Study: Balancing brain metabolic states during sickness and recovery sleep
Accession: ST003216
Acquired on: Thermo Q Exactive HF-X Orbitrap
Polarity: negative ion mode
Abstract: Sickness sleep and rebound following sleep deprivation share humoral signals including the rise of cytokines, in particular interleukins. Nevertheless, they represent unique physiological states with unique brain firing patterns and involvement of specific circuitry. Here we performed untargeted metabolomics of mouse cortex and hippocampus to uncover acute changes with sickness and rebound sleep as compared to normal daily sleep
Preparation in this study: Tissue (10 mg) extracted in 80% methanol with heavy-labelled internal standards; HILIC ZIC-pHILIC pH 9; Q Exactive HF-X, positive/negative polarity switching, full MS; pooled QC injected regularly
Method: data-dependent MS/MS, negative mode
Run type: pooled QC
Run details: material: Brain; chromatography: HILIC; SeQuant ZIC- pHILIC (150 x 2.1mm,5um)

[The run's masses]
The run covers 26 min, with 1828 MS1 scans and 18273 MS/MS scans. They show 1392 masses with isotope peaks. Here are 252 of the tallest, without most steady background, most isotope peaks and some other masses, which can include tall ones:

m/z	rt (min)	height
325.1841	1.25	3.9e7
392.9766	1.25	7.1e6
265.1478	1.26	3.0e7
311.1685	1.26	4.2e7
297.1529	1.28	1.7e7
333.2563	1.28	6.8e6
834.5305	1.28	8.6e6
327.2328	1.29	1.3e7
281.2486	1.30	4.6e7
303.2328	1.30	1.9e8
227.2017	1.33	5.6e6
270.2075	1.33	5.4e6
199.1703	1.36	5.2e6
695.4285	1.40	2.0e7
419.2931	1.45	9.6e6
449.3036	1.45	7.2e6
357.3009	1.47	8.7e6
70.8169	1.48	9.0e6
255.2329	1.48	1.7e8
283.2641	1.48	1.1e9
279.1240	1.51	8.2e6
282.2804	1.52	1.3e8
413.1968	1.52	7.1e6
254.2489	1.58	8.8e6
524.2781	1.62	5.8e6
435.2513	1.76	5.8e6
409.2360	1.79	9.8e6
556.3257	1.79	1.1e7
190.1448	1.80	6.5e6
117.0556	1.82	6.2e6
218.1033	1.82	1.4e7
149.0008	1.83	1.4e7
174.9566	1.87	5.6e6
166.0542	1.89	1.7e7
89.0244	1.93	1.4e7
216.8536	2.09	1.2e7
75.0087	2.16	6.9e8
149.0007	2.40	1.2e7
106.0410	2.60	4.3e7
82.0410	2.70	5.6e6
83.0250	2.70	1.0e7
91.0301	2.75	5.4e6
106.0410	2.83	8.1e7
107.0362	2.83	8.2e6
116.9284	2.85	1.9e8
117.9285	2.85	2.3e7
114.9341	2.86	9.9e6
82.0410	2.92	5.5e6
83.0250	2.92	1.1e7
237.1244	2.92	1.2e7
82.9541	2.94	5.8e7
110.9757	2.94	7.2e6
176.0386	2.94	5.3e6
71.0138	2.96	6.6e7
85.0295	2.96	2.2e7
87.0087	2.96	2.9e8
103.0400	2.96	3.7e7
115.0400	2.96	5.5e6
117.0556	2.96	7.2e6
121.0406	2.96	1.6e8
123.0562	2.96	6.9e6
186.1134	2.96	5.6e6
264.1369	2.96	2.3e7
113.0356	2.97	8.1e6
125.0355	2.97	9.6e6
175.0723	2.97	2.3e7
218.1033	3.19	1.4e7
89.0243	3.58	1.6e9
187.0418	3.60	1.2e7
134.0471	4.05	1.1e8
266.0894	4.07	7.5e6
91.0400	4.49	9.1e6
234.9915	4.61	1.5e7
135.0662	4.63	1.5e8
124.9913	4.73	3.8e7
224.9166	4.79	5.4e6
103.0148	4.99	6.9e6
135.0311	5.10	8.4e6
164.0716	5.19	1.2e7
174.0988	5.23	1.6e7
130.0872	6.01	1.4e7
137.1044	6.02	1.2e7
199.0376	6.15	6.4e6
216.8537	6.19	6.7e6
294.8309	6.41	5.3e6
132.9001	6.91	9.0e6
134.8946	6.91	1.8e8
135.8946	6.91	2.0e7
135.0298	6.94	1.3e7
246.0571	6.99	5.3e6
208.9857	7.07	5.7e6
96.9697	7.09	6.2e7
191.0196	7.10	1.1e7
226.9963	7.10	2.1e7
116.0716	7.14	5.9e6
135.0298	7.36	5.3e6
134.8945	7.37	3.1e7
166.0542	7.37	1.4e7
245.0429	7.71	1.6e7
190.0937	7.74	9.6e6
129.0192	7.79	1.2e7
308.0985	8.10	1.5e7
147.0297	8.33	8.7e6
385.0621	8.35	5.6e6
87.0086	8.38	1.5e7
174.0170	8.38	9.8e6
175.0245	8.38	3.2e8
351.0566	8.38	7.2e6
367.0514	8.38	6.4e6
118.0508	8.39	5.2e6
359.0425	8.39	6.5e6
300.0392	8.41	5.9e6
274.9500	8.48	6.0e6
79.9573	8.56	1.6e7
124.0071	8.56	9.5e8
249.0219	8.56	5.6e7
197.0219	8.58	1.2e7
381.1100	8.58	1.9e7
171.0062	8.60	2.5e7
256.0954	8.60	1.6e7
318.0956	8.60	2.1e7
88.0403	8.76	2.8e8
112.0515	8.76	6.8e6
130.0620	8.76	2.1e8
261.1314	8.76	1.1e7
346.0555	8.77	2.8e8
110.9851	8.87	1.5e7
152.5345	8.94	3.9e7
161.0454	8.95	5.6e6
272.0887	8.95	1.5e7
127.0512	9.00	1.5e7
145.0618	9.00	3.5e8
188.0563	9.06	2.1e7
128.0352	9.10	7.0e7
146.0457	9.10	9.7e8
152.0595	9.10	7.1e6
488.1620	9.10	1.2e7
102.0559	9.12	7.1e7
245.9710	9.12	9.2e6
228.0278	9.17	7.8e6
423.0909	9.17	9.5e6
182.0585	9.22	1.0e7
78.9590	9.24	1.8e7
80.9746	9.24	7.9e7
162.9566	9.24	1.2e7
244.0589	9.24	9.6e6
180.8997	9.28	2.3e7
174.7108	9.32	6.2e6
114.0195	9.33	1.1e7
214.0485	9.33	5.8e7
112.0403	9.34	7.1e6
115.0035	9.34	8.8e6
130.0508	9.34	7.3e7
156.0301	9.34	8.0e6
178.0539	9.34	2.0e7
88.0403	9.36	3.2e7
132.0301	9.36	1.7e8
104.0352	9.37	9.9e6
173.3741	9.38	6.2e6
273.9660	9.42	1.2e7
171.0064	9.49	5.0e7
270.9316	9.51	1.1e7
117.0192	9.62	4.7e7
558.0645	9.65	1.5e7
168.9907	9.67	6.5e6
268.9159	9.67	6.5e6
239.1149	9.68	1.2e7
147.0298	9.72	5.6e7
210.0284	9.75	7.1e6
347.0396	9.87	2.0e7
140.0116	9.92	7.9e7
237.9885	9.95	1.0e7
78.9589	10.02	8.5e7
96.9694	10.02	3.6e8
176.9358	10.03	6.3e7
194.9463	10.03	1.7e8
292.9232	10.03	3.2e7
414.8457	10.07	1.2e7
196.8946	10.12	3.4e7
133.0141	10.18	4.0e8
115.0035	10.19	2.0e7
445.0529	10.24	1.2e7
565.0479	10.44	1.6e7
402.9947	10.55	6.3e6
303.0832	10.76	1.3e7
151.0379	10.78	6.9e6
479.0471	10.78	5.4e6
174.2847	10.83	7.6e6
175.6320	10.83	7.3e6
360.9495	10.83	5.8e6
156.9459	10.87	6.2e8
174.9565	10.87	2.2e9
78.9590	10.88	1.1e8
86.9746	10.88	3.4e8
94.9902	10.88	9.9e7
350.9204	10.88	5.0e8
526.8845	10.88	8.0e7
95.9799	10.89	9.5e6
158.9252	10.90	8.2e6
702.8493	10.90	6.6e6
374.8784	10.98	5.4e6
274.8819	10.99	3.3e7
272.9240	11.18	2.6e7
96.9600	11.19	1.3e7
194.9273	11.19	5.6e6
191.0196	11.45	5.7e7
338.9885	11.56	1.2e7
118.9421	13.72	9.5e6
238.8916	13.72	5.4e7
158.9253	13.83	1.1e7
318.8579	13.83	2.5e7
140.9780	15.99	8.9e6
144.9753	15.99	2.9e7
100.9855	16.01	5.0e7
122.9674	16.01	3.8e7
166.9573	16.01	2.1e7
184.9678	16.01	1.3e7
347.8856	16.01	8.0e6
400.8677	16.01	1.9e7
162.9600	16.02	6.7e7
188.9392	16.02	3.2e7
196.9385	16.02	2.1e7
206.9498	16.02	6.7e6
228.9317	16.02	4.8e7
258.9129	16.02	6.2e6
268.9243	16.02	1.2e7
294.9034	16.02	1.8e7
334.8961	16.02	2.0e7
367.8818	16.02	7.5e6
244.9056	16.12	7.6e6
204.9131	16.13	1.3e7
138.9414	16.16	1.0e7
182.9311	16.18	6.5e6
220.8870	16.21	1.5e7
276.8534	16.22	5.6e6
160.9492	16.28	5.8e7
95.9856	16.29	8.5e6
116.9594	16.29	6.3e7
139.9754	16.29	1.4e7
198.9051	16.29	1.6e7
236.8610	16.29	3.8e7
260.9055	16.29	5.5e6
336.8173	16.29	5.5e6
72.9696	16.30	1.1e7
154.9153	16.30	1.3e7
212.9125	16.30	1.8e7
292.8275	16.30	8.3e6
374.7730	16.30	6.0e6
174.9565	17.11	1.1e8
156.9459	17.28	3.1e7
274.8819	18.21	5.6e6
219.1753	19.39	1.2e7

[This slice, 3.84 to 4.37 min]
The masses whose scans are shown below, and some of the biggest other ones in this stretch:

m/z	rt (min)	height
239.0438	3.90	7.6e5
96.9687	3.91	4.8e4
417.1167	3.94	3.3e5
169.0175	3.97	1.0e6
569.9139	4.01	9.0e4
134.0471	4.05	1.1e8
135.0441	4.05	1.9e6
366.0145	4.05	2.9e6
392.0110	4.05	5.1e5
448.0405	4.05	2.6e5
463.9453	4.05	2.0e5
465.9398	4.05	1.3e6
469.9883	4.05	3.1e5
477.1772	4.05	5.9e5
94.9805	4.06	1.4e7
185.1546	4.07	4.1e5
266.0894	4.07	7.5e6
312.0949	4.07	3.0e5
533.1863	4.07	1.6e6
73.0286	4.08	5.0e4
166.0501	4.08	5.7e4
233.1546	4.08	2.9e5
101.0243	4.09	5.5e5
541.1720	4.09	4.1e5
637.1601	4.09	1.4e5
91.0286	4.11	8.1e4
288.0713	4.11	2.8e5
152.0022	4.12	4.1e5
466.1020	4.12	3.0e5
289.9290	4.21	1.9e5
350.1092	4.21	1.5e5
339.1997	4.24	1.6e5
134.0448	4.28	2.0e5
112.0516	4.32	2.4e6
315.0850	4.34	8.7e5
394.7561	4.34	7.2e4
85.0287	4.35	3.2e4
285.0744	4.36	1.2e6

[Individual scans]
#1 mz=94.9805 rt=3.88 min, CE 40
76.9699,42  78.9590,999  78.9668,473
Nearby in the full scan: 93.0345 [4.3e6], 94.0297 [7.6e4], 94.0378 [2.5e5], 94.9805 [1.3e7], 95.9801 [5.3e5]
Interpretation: Reads as inorganic or metal-containing ion. Estimated probability 0.80.

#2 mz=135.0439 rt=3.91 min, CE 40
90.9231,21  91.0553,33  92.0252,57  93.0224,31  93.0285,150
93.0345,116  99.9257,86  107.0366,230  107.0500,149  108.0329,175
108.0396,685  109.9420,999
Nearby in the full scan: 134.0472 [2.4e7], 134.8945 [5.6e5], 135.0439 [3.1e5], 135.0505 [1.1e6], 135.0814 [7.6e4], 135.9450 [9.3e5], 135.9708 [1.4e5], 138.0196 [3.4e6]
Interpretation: No confident formula. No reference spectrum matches. The spectrum may be mixed.

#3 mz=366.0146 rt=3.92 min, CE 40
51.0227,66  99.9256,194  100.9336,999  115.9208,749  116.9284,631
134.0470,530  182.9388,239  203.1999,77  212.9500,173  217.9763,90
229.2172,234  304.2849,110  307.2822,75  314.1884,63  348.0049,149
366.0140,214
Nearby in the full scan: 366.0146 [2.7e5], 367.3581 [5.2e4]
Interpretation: Reads as inorganic or metal-containing ion. Estimated probability 0.80.

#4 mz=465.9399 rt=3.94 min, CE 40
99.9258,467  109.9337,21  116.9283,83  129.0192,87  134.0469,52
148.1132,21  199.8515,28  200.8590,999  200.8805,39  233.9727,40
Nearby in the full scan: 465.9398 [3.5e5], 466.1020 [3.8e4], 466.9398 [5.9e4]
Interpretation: Reads as inorganic or metal-containing ion. Estimated probability 0.80.

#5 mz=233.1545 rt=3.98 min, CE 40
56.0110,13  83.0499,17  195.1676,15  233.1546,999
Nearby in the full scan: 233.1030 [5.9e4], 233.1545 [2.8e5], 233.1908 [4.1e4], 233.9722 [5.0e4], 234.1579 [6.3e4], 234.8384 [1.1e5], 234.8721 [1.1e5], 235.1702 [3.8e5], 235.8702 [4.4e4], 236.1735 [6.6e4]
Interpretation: The ion is C15H21O2-.

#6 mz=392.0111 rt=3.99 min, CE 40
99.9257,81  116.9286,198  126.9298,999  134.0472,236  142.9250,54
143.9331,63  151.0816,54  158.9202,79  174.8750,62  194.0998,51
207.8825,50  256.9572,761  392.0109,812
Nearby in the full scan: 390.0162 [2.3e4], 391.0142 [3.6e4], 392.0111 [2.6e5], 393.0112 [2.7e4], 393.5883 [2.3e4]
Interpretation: Reads as inorganic or metal-containing ion. Estimated probability 0.80.

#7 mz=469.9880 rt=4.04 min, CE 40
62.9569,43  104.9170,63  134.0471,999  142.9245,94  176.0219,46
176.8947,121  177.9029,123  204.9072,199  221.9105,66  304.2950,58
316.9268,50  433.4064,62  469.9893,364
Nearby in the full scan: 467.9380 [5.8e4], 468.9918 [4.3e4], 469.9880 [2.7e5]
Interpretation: Reads as inorganic or metal-containing ion. Estimated probability 0.80.

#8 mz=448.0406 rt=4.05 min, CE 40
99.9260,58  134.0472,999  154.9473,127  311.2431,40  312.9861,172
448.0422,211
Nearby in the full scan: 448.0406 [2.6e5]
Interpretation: No confident formula. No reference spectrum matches.

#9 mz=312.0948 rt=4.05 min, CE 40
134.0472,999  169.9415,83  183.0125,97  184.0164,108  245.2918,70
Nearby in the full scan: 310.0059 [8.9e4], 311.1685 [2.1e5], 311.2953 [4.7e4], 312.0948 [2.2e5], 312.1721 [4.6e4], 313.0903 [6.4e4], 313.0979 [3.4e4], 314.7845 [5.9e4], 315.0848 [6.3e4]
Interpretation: Best ion formula, uncertain: C11H14N5O6-. Another ion of the same compound would help confirm this. Estimated probability 0.90.
Annotated peaks: 134.0472 = C5H4N5- (C6H10O6 lost)

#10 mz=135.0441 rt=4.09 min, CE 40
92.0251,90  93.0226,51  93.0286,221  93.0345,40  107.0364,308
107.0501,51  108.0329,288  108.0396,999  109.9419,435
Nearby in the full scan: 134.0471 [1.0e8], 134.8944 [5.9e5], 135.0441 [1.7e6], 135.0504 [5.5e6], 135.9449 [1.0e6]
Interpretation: No confident formula. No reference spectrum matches. The spectrum may be mixed.

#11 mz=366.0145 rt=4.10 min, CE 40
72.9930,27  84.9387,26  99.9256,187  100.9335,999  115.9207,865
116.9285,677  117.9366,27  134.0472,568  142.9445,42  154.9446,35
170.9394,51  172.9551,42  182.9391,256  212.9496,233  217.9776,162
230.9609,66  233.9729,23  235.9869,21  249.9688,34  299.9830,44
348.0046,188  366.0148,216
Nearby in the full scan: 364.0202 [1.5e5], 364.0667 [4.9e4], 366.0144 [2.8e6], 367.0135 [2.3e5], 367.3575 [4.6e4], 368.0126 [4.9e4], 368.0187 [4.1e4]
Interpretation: Reads as inorganic or metal-containing ion. Estimated probability 0.80.

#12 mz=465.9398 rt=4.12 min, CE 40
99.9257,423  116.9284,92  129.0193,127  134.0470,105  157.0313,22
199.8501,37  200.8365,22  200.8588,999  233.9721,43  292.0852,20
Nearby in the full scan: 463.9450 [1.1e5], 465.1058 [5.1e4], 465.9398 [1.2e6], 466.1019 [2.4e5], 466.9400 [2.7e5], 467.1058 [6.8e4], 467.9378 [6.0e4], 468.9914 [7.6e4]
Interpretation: Reads as inorganic or metal-containing ion. Estimated probability 0.80.

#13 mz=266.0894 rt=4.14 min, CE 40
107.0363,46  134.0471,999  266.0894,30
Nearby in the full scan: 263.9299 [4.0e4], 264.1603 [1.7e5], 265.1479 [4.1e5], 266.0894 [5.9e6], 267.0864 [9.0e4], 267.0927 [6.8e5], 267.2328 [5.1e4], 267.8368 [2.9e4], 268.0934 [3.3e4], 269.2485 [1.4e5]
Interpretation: Comes out with scan 9, and together they fit one molecule, C10H13N5O4, as [M+HCOO]- there and [M-H]- here. [M-H]- of C10H13N5O4; best candidate, uncertain: Adenosine, Nc1ncnc2c1ncn2C1OC(CO)C(O)C1O. Estimated probability 0.52.
Structure candidates for C10H13N5O4 [M-H]-, most likely first: Adenosine, Nc1ncnc2c1ncn2C1OC(CO)C(O)C1O (0.52) | 4-(6-aminopurin-9-yl)-2-(hydroxymethyl)oxolane-3,4-diol, Nc1ncnc2c1ncn2C1(O)COC(CO)C1O (0.04) | not listed (0.44)
Annotated peaks: 266.0894 = C10H12N5O4- precursor | 134.0471 = C5H4N5- (C5H8O4 lost) | 107.0363 = C4H3N4- (C6H9NO4 lost)

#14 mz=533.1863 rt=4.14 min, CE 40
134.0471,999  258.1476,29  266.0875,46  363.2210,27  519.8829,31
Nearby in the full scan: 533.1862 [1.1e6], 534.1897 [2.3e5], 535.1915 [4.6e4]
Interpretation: Comes out with scan 13, and together they fit one molecule, C10H13N5O4, as [M-H]- there and [2M-H]- here. [2M-H]- of C10H13N5O4; probably Adenosine, Nc1ncnc2c1ncn2C1OC(CO)C(O)C1O or a near isomer. Another ion of the same compound would help confirm this. Estimated probability 0.73.
Annotated peaks: 266.0875 = C9H16NO8- | 134.0471 = C5H4N5-

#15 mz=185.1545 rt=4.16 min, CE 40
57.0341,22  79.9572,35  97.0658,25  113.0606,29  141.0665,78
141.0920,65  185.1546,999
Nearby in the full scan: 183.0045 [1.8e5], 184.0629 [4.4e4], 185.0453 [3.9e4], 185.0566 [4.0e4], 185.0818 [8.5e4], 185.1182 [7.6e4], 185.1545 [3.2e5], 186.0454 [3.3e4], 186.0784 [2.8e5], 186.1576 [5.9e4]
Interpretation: Ion C11H21O2-, likely [M-H]- of C11H22O2; structure open. Estimated probability 0.96.
Annotated peaks: 185.1546 = C11H21O2- precursor | 141.0920 = C8H13O2- (C3H8 lost) | 113.0606 = C6H9O2- (C5H12 lost) | 97.0658 = C6H9O- (C5H12O lost) | 57.0341 = C3H5O- (C8H16O lost)

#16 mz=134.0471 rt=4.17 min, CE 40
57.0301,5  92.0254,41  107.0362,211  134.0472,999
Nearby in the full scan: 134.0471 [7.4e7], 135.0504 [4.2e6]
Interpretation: The ion is C5H4N5-. May be an in-source fragment. Estimated probability 1.00.
Annotated peaks: 134.0472 = C5H4N5- precursor | 107.0362 = C4H3N4- (HCN lost) | 92.0254 = C4H2N3- (CH2N2 lost)

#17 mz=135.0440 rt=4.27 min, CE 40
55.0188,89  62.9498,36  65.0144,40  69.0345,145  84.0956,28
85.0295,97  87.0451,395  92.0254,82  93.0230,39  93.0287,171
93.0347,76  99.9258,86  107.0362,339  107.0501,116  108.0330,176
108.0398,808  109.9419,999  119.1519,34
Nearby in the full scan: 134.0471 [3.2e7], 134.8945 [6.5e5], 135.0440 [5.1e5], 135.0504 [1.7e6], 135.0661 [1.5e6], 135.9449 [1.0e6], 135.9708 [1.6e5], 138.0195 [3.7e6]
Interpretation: No confident formula. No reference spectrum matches. The spectrum may be mixed.

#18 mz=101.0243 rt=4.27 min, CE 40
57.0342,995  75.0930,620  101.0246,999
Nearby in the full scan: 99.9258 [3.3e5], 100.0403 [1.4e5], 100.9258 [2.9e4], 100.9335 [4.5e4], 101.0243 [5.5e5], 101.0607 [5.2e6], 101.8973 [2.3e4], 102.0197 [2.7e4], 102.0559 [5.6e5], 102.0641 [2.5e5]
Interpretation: Best ion formula, uncertain: C4H5O3-. Another ion of the same compound would help confirm this. Estimated probability 0.78. The spectrum may be mixed.
Annotated peaks: 101.0246 = C4H5O3- precursor | 57.0342 = C3H5O- (CO2 lost)

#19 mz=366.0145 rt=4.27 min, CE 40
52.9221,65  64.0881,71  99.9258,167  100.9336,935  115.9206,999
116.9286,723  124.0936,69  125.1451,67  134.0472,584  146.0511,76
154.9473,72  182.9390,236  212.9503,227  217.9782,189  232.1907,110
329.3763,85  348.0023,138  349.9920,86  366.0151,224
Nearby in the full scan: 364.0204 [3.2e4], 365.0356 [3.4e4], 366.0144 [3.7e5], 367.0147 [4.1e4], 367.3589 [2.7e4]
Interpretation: Reads as inorganic or metal-containing ion. Estimated probability 0.80.

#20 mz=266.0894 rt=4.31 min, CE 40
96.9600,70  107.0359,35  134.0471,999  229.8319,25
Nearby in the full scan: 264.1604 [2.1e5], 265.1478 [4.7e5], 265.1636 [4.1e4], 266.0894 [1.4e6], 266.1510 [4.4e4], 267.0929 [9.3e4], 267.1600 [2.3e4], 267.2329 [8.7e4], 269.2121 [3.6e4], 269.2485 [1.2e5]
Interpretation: Comes out with scan 14, and together they fit one molecule, C10H13N5O4, as [2M-H]- there and [M-H]- here. [M-H]- of C10H13N5O4; best candidate, uncertain: Adenosine, Nc1ncnc2c1ncn2C1OC(CO)C(O)C1O. Estimated probability 0.52.
Structure candidates for C10H13N5O4 [M-H]-, most likely first: Adenosine, Nc1ncnc2c1ncn2C1OC(CO)C(O)C1O (0.52) | 4-(6-aminopurin-9-yl)-2-(hydroxymethyl)oxolane-3,4-diol, Nc1ncnc2c1ncn2C1(O)COC(CO)C1O (0.04) | not listed (0.44)
Annotated peaks: 134.0471 = C5H4N5- (C5H8O4 lost)

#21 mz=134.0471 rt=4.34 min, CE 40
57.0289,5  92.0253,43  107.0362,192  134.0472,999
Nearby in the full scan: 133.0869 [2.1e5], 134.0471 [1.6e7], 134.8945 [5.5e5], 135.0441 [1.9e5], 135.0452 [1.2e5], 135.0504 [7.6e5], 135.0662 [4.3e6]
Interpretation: The ion is C5H4N5-. May be an in-source fragment. Estimated probability 1.00.
Annotated peaks: 134.0472 = C5H4N5- precursor | 107.0362 = C4H3N4- (HCN lost) | 92.0253 = C4H2N3- (CH2N2 lost)

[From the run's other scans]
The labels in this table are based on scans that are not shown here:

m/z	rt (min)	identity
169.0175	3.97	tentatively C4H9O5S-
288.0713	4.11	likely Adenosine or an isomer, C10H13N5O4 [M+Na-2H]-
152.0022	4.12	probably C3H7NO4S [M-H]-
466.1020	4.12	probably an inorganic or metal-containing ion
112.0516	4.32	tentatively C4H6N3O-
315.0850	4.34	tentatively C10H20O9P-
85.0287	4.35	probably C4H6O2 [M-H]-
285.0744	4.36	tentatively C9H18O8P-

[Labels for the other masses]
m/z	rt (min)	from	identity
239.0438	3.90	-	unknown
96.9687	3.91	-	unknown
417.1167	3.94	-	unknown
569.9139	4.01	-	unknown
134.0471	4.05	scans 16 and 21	C5H4N5-
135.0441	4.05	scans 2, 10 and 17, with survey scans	probably an isotope peak of 134.0471
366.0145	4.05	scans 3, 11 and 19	probably an inorganic or metal-containing ion
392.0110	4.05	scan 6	probably an inorganic or metal-containing ion
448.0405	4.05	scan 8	unknown
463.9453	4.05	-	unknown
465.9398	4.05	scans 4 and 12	probably an inorganic or metal-containing ion
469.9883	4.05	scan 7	probably an inorganic or metal-containing ion
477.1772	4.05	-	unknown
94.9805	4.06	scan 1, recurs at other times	probably an inorganic or metal-containing ion (perhaps background, or a peak's tail)
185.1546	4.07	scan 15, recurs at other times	probably C11H22O2 [M-H]- (perhaps background, or a peak's tail)
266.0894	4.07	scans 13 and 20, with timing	probably [M-H]- of the molecule that gives 288.0713 (likely Adenosine or an isomer)
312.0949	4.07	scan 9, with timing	probably [M+HCOO]- of the molecule that gives 288.0713 (likely Adenosine or an isomer)
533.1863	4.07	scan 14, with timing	probably [2M-H]- of the molecule that gives 288.0713 (likely Adenosine or an isomer)
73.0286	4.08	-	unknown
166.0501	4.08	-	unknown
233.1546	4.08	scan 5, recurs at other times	probably C15H21O2- (perhaps background, or a peak's tail)
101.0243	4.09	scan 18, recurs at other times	tentatively C4H5O3- (the spectrum may be mixed) (perhaps background, or a peak's tail)
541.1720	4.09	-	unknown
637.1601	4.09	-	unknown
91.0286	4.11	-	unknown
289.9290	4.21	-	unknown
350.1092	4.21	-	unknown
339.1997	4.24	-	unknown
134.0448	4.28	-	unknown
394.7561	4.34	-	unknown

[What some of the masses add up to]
- At 4.11 min, 4 masses probably come from one molecule, likely Adenosine or an isomer (C10H13N5O4): 288.0713 [M+Na-2H]-, 266.0894 [M-H]-, 312.0949 [M+HCOO]- and 533.1863 [2M-H]-.